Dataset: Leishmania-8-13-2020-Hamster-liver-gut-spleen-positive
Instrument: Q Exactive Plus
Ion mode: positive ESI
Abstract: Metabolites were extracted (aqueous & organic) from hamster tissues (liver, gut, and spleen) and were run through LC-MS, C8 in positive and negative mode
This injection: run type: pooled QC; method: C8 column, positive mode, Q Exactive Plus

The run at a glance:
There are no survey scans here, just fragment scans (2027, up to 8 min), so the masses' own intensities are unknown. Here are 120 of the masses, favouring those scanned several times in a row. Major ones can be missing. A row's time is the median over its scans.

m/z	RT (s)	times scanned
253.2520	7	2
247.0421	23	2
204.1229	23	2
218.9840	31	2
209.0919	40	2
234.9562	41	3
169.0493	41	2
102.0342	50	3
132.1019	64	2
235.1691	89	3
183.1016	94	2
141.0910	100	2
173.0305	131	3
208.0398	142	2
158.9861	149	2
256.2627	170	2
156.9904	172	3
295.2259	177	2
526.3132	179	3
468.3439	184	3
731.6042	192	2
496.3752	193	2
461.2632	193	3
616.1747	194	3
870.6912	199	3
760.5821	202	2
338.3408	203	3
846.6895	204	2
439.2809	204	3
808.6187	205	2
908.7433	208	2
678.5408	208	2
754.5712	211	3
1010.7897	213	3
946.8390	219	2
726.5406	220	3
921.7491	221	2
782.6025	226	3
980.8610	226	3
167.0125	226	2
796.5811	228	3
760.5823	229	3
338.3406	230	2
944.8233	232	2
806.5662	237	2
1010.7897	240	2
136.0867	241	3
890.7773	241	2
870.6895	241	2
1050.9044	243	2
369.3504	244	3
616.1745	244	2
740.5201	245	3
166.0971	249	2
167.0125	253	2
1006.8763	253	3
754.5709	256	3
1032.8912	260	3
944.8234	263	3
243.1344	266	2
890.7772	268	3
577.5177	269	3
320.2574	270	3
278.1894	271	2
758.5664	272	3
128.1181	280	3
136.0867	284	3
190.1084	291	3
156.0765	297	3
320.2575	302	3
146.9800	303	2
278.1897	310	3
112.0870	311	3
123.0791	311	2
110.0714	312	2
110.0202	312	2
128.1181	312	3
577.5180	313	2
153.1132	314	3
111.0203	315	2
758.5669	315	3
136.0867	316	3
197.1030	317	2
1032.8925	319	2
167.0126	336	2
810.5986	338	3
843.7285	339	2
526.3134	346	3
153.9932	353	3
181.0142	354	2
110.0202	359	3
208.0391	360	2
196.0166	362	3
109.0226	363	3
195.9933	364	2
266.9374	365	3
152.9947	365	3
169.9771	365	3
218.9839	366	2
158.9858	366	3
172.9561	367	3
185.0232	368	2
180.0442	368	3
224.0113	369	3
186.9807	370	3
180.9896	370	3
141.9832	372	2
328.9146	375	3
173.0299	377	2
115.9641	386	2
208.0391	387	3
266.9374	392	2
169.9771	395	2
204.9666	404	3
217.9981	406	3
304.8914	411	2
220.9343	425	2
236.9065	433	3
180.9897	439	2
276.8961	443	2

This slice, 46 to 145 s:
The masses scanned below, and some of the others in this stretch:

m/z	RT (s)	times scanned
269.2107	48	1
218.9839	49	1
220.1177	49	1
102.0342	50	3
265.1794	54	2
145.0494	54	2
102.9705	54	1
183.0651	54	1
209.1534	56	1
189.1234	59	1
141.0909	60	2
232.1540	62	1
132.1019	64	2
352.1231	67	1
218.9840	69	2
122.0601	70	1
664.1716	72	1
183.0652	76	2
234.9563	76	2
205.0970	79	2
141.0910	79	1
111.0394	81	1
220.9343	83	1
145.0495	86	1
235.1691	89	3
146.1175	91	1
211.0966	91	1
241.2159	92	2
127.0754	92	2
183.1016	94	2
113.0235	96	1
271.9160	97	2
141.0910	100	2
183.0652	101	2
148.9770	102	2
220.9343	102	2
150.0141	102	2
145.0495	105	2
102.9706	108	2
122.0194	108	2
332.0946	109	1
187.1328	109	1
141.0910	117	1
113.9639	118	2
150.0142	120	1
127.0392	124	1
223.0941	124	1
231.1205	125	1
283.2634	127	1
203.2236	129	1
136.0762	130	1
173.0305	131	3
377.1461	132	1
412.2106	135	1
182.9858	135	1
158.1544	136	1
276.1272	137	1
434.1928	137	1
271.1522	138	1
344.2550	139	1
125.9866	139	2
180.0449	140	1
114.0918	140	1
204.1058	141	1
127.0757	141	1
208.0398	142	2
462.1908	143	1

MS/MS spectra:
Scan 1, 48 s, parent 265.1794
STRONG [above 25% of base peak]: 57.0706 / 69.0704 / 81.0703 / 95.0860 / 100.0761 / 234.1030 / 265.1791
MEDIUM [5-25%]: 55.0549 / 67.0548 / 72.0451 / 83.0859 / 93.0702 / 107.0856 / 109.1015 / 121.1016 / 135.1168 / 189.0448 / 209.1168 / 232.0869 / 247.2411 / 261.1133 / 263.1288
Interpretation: Neutral losses: C4H8 to 209.1168. Low-mass fragments fit 135.1168 C10H15+, 121.1016 C9H13+, 109.1015 C8H13+, 107.0856 C8H11+, 100.0761 C5H10NO+, 95.0860 C7H11+, 93.0702 C7H9+, 83.0859 C6H11+, 81.0703 C6H9+, 72.0451 C3H6NO+, 69.0704 C5H9+, 67.0548 C5H7+, 57.0706 C4H9+, 55.0549 C4H7+.

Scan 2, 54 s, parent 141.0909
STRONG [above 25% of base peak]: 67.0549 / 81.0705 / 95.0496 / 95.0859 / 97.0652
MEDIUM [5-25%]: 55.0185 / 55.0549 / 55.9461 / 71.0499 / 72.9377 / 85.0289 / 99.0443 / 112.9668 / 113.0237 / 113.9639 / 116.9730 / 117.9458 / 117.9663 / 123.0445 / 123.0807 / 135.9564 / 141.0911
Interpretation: Likely formula C8H12O2 ([M+H]+, ion C8H13O2+). Estimated probability 0.72.
Peak assignments:
- 141.0911: precursor
- 123.0807: C8H11O+ loss of H2O
- 99.0443: C5H7O2+ loss of C3H6
- 97.0652: C6H9O+ loss of C2H4O
- 95.0859: C7H11+ loss of CH2O2
- 95.0496: C6H7O+ loss of C2H6O
- 85.0289: C4H5O2+ loss of C4H8
- 81.0705: C6H9+ loss of C2H4O2
- 71.0499: C4H7O+ loss of C4H6O
- 67.0549: C5H7+ loss of C3H6O2
- 55.0549: C4H7+ loss of C4H6O2
- 55.0185: C3H3O+ loss of C5H10O
Ranked candidates for C8H14O3 [M+H-H2O]+:
- 2-Oxooctanoic acid, CCCCCCC(=O)C(=O)O: 0.10
- 4-keto-n-caprylic acid, CCCCC(=O)CCC(=O)O: 0.04
- something else: 0.86

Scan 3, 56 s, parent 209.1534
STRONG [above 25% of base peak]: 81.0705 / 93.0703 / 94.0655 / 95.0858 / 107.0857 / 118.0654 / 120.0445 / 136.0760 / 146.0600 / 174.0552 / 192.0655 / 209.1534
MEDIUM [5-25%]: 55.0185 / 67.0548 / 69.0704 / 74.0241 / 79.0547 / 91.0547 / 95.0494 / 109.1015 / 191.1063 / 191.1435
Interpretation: Ion formula probably C13H21O2+. Estimated probability 0.53.
Peak assignments:
- 209.1534: precursor
- 191.1435: C13H19O+ loss of H2O
- 109.1015: C8H13+
- 107.0857: C8H11+
- 95.0858: C7H11+
- 95.0494: C6H7O+
- 93.0703: C7H9+
- 91.0547: C7H7+
- 81.0705: C6H9+
- 79.0547: C6H7+
- 69.0704: C5H9+
- 67.0548: C5H7+
- 55.0185: C3H3O+

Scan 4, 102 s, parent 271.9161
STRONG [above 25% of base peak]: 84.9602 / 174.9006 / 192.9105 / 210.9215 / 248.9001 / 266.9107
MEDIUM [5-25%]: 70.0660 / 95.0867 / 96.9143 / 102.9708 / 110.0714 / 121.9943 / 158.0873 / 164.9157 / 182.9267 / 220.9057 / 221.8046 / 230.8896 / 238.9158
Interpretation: Likely inorganic or metal-containing ion. Estimated probability 0.80.

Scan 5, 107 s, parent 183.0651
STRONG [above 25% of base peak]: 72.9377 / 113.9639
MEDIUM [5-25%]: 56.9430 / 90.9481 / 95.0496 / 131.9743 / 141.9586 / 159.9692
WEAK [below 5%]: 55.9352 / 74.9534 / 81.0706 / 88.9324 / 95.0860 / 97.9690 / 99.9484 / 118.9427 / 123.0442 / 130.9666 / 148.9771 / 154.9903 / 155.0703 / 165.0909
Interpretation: Ion formula probably C9H11O4+. The call may need more than this one scan. Much of the strong signal is not assigned to this ion.

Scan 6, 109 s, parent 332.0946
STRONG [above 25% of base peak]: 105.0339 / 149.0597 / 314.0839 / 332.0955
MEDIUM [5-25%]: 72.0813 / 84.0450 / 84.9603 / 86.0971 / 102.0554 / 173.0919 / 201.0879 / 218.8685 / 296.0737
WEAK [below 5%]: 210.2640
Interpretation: Likely formula C17H17NO4S ([M+H]+, ion C17H18NO4S+). Estimated probability 0.86.
Peak assignments:
- 332.0955: precursor
- 314.0839: C17H16NO3S+ loss of H2O
- 296.0737: C17H14NO2S+ loss of 2 H2O
- 149.0597: C9H9O2+
- 105.0339: C7H5O+
- 102.0554: C4H8NO2+
- 86.0971: C5H12N+
- 84.0450: C4H6NO+
- 72.0813: C4H10N+

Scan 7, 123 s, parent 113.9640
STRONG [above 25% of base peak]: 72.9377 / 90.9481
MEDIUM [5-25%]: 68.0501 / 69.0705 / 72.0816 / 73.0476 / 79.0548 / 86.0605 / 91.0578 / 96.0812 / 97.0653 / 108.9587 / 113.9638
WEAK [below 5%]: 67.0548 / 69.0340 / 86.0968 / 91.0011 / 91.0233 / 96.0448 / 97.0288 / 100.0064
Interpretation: Probably not a sample metabolite as such: iron adduct ion, FeC2H4NO+. Estimated probability 0.97.

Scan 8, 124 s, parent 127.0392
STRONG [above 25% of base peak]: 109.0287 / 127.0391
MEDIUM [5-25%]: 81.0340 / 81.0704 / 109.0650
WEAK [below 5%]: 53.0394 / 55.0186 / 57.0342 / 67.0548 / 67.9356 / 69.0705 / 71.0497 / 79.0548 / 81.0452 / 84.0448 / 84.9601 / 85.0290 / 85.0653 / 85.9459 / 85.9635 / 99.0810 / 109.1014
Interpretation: Composition C6H7O3+; not identified further. Estimated probability 1.00.
Peak assignments:
- 127.0391: precursor
- 109.0287: C6H5O2+ loss of H2O
- 85.0290: C4H5O2+ loss of C2H2O
- 81.0340: C5H5O+ loss of CH2O2
- 71.0497: C4H7O+ loss of C2O2
- 57.0342: C3H5O+ loss of C3H2O2
- 55.0186: C3H3O+ loss of C3H4O2
- 53.0394: C4H5+ loss of C2H2O3

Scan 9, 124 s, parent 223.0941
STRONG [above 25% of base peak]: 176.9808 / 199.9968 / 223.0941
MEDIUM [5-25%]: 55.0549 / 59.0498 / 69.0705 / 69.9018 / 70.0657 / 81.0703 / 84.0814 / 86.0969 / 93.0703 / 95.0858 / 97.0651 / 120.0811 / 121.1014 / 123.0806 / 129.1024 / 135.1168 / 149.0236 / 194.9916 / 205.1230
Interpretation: Low-mass fragments fit 121.1014 C9H13+, 120.0811 C8H10N+, 97.0651 C6H9O+, 95.0858 C7H11+, 93.0703 C7H9+, 86.0969 C5H12N+, 84.0814 C5H10N+, 81.0703 C6H9+, 70.0657 C4H8N+, 69.0705 C5H9+, 59.0498 C3H7O+, 55.0549 C4H7+.

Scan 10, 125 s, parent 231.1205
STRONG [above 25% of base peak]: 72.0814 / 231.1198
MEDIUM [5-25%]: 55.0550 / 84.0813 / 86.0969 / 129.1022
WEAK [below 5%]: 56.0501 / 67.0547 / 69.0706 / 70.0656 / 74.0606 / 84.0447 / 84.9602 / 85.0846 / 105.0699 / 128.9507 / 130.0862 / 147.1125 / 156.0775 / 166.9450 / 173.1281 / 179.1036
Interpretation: Low-mass fragments fit 86.0969 C5H12N+, 84.0813 C5H10N+, 74.0606 C3H8NO+, 72.0814 C4H10N+, 70.0656 C4H8N+, 55.0550 C4H7+.

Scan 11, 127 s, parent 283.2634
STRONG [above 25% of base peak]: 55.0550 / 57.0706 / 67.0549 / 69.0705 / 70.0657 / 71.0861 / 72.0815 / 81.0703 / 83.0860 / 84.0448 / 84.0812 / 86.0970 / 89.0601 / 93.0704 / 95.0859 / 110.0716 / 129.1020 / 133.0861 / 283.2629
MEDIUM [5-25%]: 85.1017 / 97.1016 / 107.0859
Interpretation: Low-mass fragments fit 97.1016 C7H13+, 95.0859 C7H11+, 89.0601 C4H9O2+, 85.1017 C6H13+, 83.0860 C6H11+, 81.0703 C6H9+, 72.0815 C4H10N+, 71.0861 C5H11+, 70.0657 C4H8N+, 69.0705 C5H9+, 67.0549 C5H7+, 57.0706 C4H9+, 55.0550 C4H7+.

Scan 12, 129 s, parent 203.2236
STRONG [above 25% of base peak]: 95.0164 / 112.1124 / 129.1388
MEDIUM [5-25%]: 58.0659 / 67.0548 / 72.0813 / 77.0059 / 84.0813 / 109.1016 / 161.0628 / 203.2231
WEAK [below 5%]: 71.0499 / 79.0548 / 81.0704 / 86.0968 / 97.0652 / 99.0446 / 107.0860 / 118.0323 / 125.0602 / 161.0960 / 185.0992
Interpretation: [M+H]+ of C10H26N4; best candidate, uncertain: Spermine, NCCCNCCCCNCCCN. Estimated probability 0.54. Class: Organonitrogen compounds.
Peak assignments:
- 203.2231: precursor
- 129.1388: C7H17N2+ loss of C3H10N2
- 109.1016: C8H13+
- 86.0968: C5H12N+
- 84.0813: C5H10N+
- 72.0813: C4H10N+
- 67.0548: C5H7+
- 58.0659: C3H8N+
Ranked candidates for C10H26N4 [M+H]+:
- Spermine, NCCCNCCCCNCCCN: 0.54
- something else: 0.46

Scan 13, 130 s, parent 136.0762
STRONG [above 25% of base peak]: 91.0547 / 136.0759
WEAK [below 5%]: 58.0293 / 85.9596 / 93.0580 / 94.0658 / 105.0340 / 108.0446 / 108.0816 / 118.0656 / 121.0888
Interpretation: Composition C8H10NO+; not identified further. Estimated probability 1.00. Class: Benzene and substituted derivatives.
Peak assignments:
- 136.0759: precursor
- 91.0547: C7H7+ loss of CH3NO

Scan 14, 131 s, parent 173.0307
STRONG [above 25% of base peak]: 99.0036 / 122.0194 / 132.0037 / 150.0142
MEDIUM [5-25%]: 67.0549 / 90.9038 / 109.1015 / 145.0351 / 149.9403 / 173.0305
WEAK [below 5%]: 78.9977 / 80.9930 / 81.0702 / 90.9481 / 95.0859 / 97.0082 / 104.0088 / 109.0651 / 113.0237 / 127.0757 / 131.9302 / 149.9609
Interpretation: Not annotated.

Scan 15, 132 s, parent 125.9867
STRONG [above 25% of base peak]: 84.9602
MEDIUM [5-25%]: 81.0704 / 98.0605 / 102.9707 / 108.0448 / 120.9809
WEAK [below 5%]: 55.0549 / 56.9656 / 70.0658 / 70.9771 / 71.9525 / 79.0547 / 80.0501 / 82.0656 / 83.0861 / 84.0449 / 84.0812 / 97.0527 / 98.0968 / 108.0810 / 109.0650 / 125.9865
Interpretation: Probably not a sample metabolite as such: calcium adduct ion, CaC3H4NO2+. Estimated probability 0.65.

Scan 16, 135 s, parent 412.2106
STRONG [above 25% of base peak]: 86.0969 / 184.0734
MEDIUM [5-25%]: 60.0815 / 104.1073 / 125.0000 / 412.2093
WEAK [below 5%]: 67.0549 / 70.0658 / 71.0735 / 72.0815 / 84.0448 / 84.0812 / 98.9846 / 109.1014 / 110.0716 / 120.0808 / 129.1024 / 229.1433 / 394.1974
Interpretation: Tentatively the lipid LPC 9:1;O (C17H34NO8P, [M+H]+). Estimated probability 0.74.
Peak assignments:
- 412.2093: precursor
- 184.0734: C5H15NO4P+
- 125.0000: C2H6O4P+
- 104.1073: C5H14NO+
- 86.0969: C5H12N+
- 70.0658: C4H8N+
- 60.0815: C3H10N+

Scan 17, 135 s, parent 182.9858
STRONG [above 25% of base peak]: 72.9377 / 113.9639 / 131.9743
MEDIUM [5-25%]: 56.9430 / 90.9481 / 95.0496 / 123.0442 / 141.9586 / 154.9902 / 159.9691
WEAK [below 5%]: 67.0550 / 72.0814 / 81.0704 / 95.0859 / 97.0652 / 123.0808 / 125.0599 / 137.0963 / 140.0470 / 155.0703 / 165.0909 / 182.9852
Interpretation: Likely inorganic or metal-containing ion. Estimated probability 0.80.

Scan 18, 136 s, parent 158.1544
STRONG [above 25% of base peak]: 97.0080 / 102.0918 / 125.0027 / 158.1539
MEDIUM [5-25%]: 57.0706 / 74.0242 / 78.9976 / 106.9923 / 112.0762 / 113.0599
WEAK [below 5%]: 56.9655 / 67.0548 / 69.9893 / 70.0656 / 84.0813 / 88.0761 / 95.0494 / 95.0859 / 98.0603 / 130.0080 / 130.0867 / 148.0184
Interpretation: Likely formula C9H19NO ([M+H]+, ion C9H20NO+).

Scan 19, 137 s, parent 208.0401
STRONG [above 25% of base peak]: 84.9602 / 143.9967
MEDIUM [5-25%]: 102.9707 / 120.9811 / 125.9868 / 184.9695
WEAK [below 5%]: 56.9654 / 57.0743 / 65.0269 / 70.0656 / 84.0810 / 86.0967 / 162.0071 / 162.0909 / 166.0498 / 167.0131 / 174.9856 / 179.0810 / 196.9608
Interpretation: Likely inorganic or metal-containing ion. Estimated probability 0.80.

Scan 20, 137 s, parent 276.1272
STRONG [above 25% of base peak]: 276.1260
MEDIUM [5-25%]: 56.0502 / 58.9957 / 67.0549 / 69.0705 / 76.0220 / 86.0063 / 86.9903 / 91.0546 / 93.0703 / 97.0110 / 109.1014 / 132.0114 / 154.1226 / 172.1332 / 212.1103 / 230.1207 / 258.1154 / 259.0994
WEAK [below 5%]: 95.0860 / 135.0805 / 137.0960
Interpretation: [M+H]+ of C12H21NO4S; best candidate, uncertain: 2-(7-carboxyheptyl)-1,3-thiazolidine-4-carboxylic acid, O=C(O)CCCCCCCC1NC(C(=O)O)CS1. Estimated probability 0.68. Class: Carboxylic acids and derivatives.
Peak assignments:
- 276.1260: precursor
- 259.0994: C12H19O4S+ loss of NH3
- 258.1154: C12H20NO3S+ loss of H2O
- 230.1207: C11H20NO2S+ loss of CH2O2
- 212.1103: C11H18NOS+ loss of CH2O2 + H2O
- 172.1332: C9H18NO2+
- 154.1226: C9H16NO+
- 137.0960: C9H13O+
- 135.0805: C9H11O+
- 132.0114: C4H6NO2S+
- 109.1014: C8H13+
- 97.0110: C5H5S+
- 95.0860: C7H11+
- 93.0703: C7H9+
- 91.0546: C7H7+
- 86.9903: C3H3OS+
- 86.0063: C3H4NS+
- 76.0220: C2H6NS+
- 69.0705: C5H9+
- 67.0549: C5H7+
- 58.9957: C2H3S+
- 56.0502: C3H6N+
Ranked candidates for C12H21NO4S [M+H]+:
- 2-(7-carboxyheptyl)-1,3-thiazolidine-4-carboxylic acid, O=C(O)CCCCCCCC1NC(C(=O)O)CS1: 0.68
- something else: 0.32

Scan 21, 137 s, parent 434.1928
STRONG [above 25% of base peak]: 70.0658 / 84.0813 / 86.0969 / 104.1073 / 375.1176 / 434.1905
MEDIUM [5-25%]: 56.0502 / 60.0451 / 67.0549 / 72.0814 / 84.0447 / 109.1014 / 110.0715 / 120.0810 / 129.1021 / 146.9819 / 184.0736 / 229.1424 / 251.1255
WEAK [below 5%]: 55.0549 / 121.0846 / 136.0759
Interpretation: Comes out with scan 16, and the two masses fit one molecule, C17H34NO8P, as [M+H]+ there and [M+Na]+ here. Tentatively the lipid LPC 9:1;O (C17H34NO8P, [M+Na]+). Estimated probability 0.92.
Peak assignments:
- 434.1905: precursor
- 375.1176: C14H25NaO8P+ loss of C3H9N
- 251.1255: C12H20NaO4+
- 229.1424: C10H22NaO4+
- 146.9819: C2H5NaO4P+
- 136.0759: C8H10NO+
- 120.0810: C8H10N+
- 109.1014: C8H13+
- 104.1073: C5H14NO+
- 86.0969: C5H12N+
- 84.0813: C5H10N+
- 84.0447: C4H6NO+
- 72.0814: C4H10N+
- 70.0658: C4H8N+
- 67.0549: C5H7+
- 60.0451: C2H6NO+
- 56.0502: C3H6N+
- 55.0549: C4H7+

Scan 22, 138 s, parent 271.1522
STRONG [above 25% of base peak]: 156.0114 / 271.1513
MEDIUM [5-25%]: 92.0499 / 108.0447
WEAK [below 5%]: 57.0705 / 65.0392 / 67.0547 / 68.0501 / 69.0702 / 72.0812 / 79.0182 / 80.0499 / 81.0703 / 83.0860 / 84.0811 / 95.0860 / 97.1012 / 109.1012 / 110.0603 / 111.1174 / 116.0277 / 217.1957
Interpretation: Low-mass fragments fit 110.0603 C6H8NO+, 108.0447 C6H6NO+, 92.0499 C6H6N+, 81.0703 C6H9+, 68.0501 C4H6N+, 65.0392 C5H5+.

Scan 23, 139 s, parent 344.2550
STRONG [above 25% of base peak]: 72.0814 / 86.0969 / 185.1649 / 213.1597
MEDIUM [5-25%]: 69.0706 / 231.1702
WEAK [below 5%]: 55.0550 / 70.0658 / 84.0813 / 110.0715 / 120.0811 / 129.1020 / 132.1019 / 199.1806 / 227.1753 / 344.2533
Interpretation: Likely formula C17H33N3O4 ([M+H]+, ion C17H34N3O4+). Estimated probability 0.99. Class: Polypeptides.
Peak assignments:
- 344.2533: precursor
- 231.1702: C11H23N2O3+
- 213.1597: C11H21N2O2+
- 185.1649: C10H21N2O+
- 86.0969: C5H12N+
- 72.0814: C4H10N+
- 69.0706: C5H9+
Ranked candidates for C17H33N3O4 [M+H]+:
- Val-Ile-Ile, CCC(C)C(NC(=O)C(NC(=O)C(N)C(C)C)C(C)CC)C(=O)O: 0.06
- Val-Ile-Leu, CCC(C)C(NC(=O)C(N)C(C)C)C(=O)NC(CC(C)C)C(=O)O: 0.04
- Val-Leu-Ile, CCC(C)C(NC(=O)C(CC(C)C)NC(=O)C(N)C(C)C)C(=O)O: 0.03
- something else: 0.87

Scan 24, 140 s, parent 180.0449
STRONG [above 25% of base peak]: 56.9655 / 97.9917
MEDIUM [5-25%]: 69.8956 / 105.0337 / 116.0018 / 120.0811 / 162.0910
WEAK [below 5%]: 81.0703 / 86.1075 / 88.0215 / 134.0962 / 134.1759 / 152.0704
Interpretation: Probably not a sample metabolite as such: calcium adduct ion, CaC6H10N3O+. Estimated probability 0.77.

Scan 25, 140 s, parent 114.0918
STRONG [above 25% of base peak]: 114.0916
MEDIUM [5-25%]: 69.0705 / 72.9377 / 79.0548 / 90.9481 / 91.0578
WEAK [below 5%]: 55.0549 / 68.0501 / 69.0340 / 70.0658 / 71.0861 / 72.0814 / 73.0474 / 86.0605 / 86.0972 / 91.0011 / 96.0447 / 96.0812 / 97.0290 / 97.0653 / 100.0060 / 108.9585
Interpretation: Likely formula C6H11NO ([M+H]+, ion C6H12NO+).

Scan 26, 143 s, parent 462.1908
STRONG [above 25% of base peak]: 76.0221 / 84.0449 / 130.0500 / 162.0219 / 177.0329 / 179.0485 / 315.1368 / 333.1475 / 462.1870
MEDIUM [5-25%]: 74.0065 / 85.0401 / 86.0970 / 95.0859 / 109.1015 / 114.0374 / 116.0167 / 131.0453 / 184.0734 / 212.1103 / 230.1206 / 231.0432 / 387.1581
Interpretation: Likely formula C19H31N3O8S ([M+H]+, ion C19H32N3O8S+). Estimated probability 0.86. Class: Carboxylic acids and derivatives.
Peak assignments:
- 462.1870: precursor
- 387.1581: C17H27N2O6S+ loss of C2H5NO2
- 333.1475: C14H25N2O5S+
- 315.1368: C14H23N2O4S+
- 230.1206: C11H20NO2S+
- 212.1103: C11H18NOS+
- 179.0485: C5H11N2O3S+
- 177.0329: C5H9N2O3S+
- 162.0219: C5H8NO3S+
- 131.0453: C4H7N2O3+
- 130.0500: C5H8NO3+
- 116.0167: C4H6NOS+
- 114.0374: C5H8NS+
- 109.1015: C8H13+
- 95.0859: C7H11+
- 86.0970: C5H12N+
- 85.0401: C3H5N2O+
- 84.0449: C4H6NO+
- 76.0221: C2H6NS+
- 74.0065: C2H4NS+
Ranked candidates for C19H31N3O8S [M+H]+:
- CCCCCC1OC(=O)CC1SCC(NC(=O)CCC(N)C(=O)O)C(=O)NCC(=O)O (in silico): 0.08
- CCCCC=CC(CC(=O)O)SCC(NC(=O)CCC(N)C(=O)O)C(=O)NCC(=O)O (in silico): 0.03
- something else: 0.89

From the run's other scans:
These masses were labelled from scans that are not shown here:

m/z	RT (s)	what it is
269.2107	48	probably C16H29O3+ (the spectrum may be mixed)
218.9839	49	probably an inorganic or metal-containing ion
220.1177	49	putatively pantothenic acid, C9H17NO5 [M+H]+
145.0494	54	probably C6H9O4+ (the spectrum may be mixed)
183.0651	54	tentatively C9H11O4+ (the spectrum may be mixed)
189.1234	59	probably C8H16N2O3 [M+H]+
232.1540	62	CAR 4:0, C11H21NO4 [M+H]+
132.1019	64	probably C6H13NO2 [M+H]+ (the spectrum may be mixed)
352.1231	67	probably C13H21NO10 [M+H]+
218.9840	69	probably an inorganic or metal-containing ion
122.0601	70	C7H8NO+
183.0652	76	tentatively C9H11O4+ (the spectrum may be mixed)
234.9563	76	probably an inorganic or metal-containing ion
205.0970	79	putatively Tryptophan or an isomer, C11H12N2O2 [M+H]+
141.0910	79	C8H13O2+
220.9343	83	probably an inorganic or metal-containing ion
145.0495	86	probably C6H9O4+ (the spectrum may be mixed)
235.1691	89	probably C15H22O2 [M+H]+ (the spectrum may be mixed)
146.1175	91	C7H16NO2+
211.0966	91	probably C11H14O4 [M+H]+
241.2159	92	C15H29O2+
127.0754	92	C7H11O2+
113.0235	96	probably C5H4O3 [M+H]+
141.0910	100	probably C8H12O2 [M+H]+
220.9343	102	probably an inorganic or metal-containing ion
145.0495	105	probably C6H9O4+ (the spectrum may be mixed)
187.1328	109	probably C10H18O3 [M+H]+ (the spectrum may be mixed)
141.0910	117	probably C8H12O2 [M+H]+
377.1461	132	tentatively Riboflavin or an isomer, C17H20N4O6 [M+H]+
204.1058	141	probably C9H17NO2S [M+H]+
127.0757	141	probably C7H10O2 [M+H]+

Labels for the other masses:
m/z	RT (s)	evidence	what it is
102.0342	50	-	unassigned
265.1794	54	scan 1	unassigned
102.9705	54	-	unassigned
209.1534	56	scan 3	tentatively C13H21O2+
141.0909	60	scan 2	probably C8H12O2 [M+H]+
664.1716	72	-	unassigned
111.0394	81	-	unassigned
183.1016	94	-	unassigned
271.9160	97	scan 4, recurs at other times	probably an inorganic or metal-containing ion (perhaps background, or a peak's tail)
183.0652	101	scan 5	tentatively C9H11O4+ (the spectrum may be mixed)
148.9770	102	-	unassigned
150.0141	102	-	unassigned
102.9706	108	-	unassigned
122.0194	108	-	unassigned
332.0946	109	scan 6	probably C17H17NO4S [M+H]+
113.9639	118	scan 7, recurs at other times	probably an iron adduct ion (perhaps background, or a peak's tail)
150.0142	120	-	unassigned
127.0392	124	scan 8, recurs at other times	C6H7O3+ (perhaps background, or a peak's tail)
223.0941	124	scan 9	unassigned
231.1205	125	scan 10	unassigned
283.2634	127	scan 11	unassigned
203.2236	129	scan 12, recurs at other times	tentatively Spermine, C10H26N4 [M+H]+ (perhaps background, or a peak's tail)
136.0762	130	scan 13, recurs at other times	C8H10NO+ (perhaps background, or a peak's tail)
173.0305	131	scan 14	unassigned
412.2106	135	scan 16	tentatively LPC 9:1;O, C17H34NO8P [M+H]+
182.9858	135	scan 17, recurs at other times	probably an inorganic or metal-containing ion (perhaps background, or a peak's tail)
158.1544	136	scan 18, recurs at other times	probably C9H19NO [M+H]+ (perhaps background, or a peak's tail)
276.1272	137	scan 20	tentatively 2-(7-carboxyheptyl)-1,3-thiazolidine-4-carboxylic acid, C12H21NO4S [M+H]+
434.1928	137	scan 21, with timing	probably [M+Na]+ of the molecule that gives 412.2106 (tentatively LPC 9:1;O)
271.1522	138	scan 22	unassigned
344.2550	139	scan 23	probably C17H33N3O4 [M+H]+
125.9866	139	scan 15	probably a calcium adduct ion
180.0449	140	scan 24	probably a calcium adduct ion
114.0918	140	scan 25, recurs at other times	probably C6H11NO [M+H]+ (perhaps background, or a peak's tail)
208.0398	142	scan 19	probably an inorganic or metal-containing ion
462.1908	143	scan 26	probably C19H31N3O8S [M+H]+

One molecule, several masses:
- At 135 s, 2 masses probably come from one molecule, tentatively LPC 9:1;O (C17H34NO8P): 412.2106 [M+H]+ and 434.1928 [M+Na]+.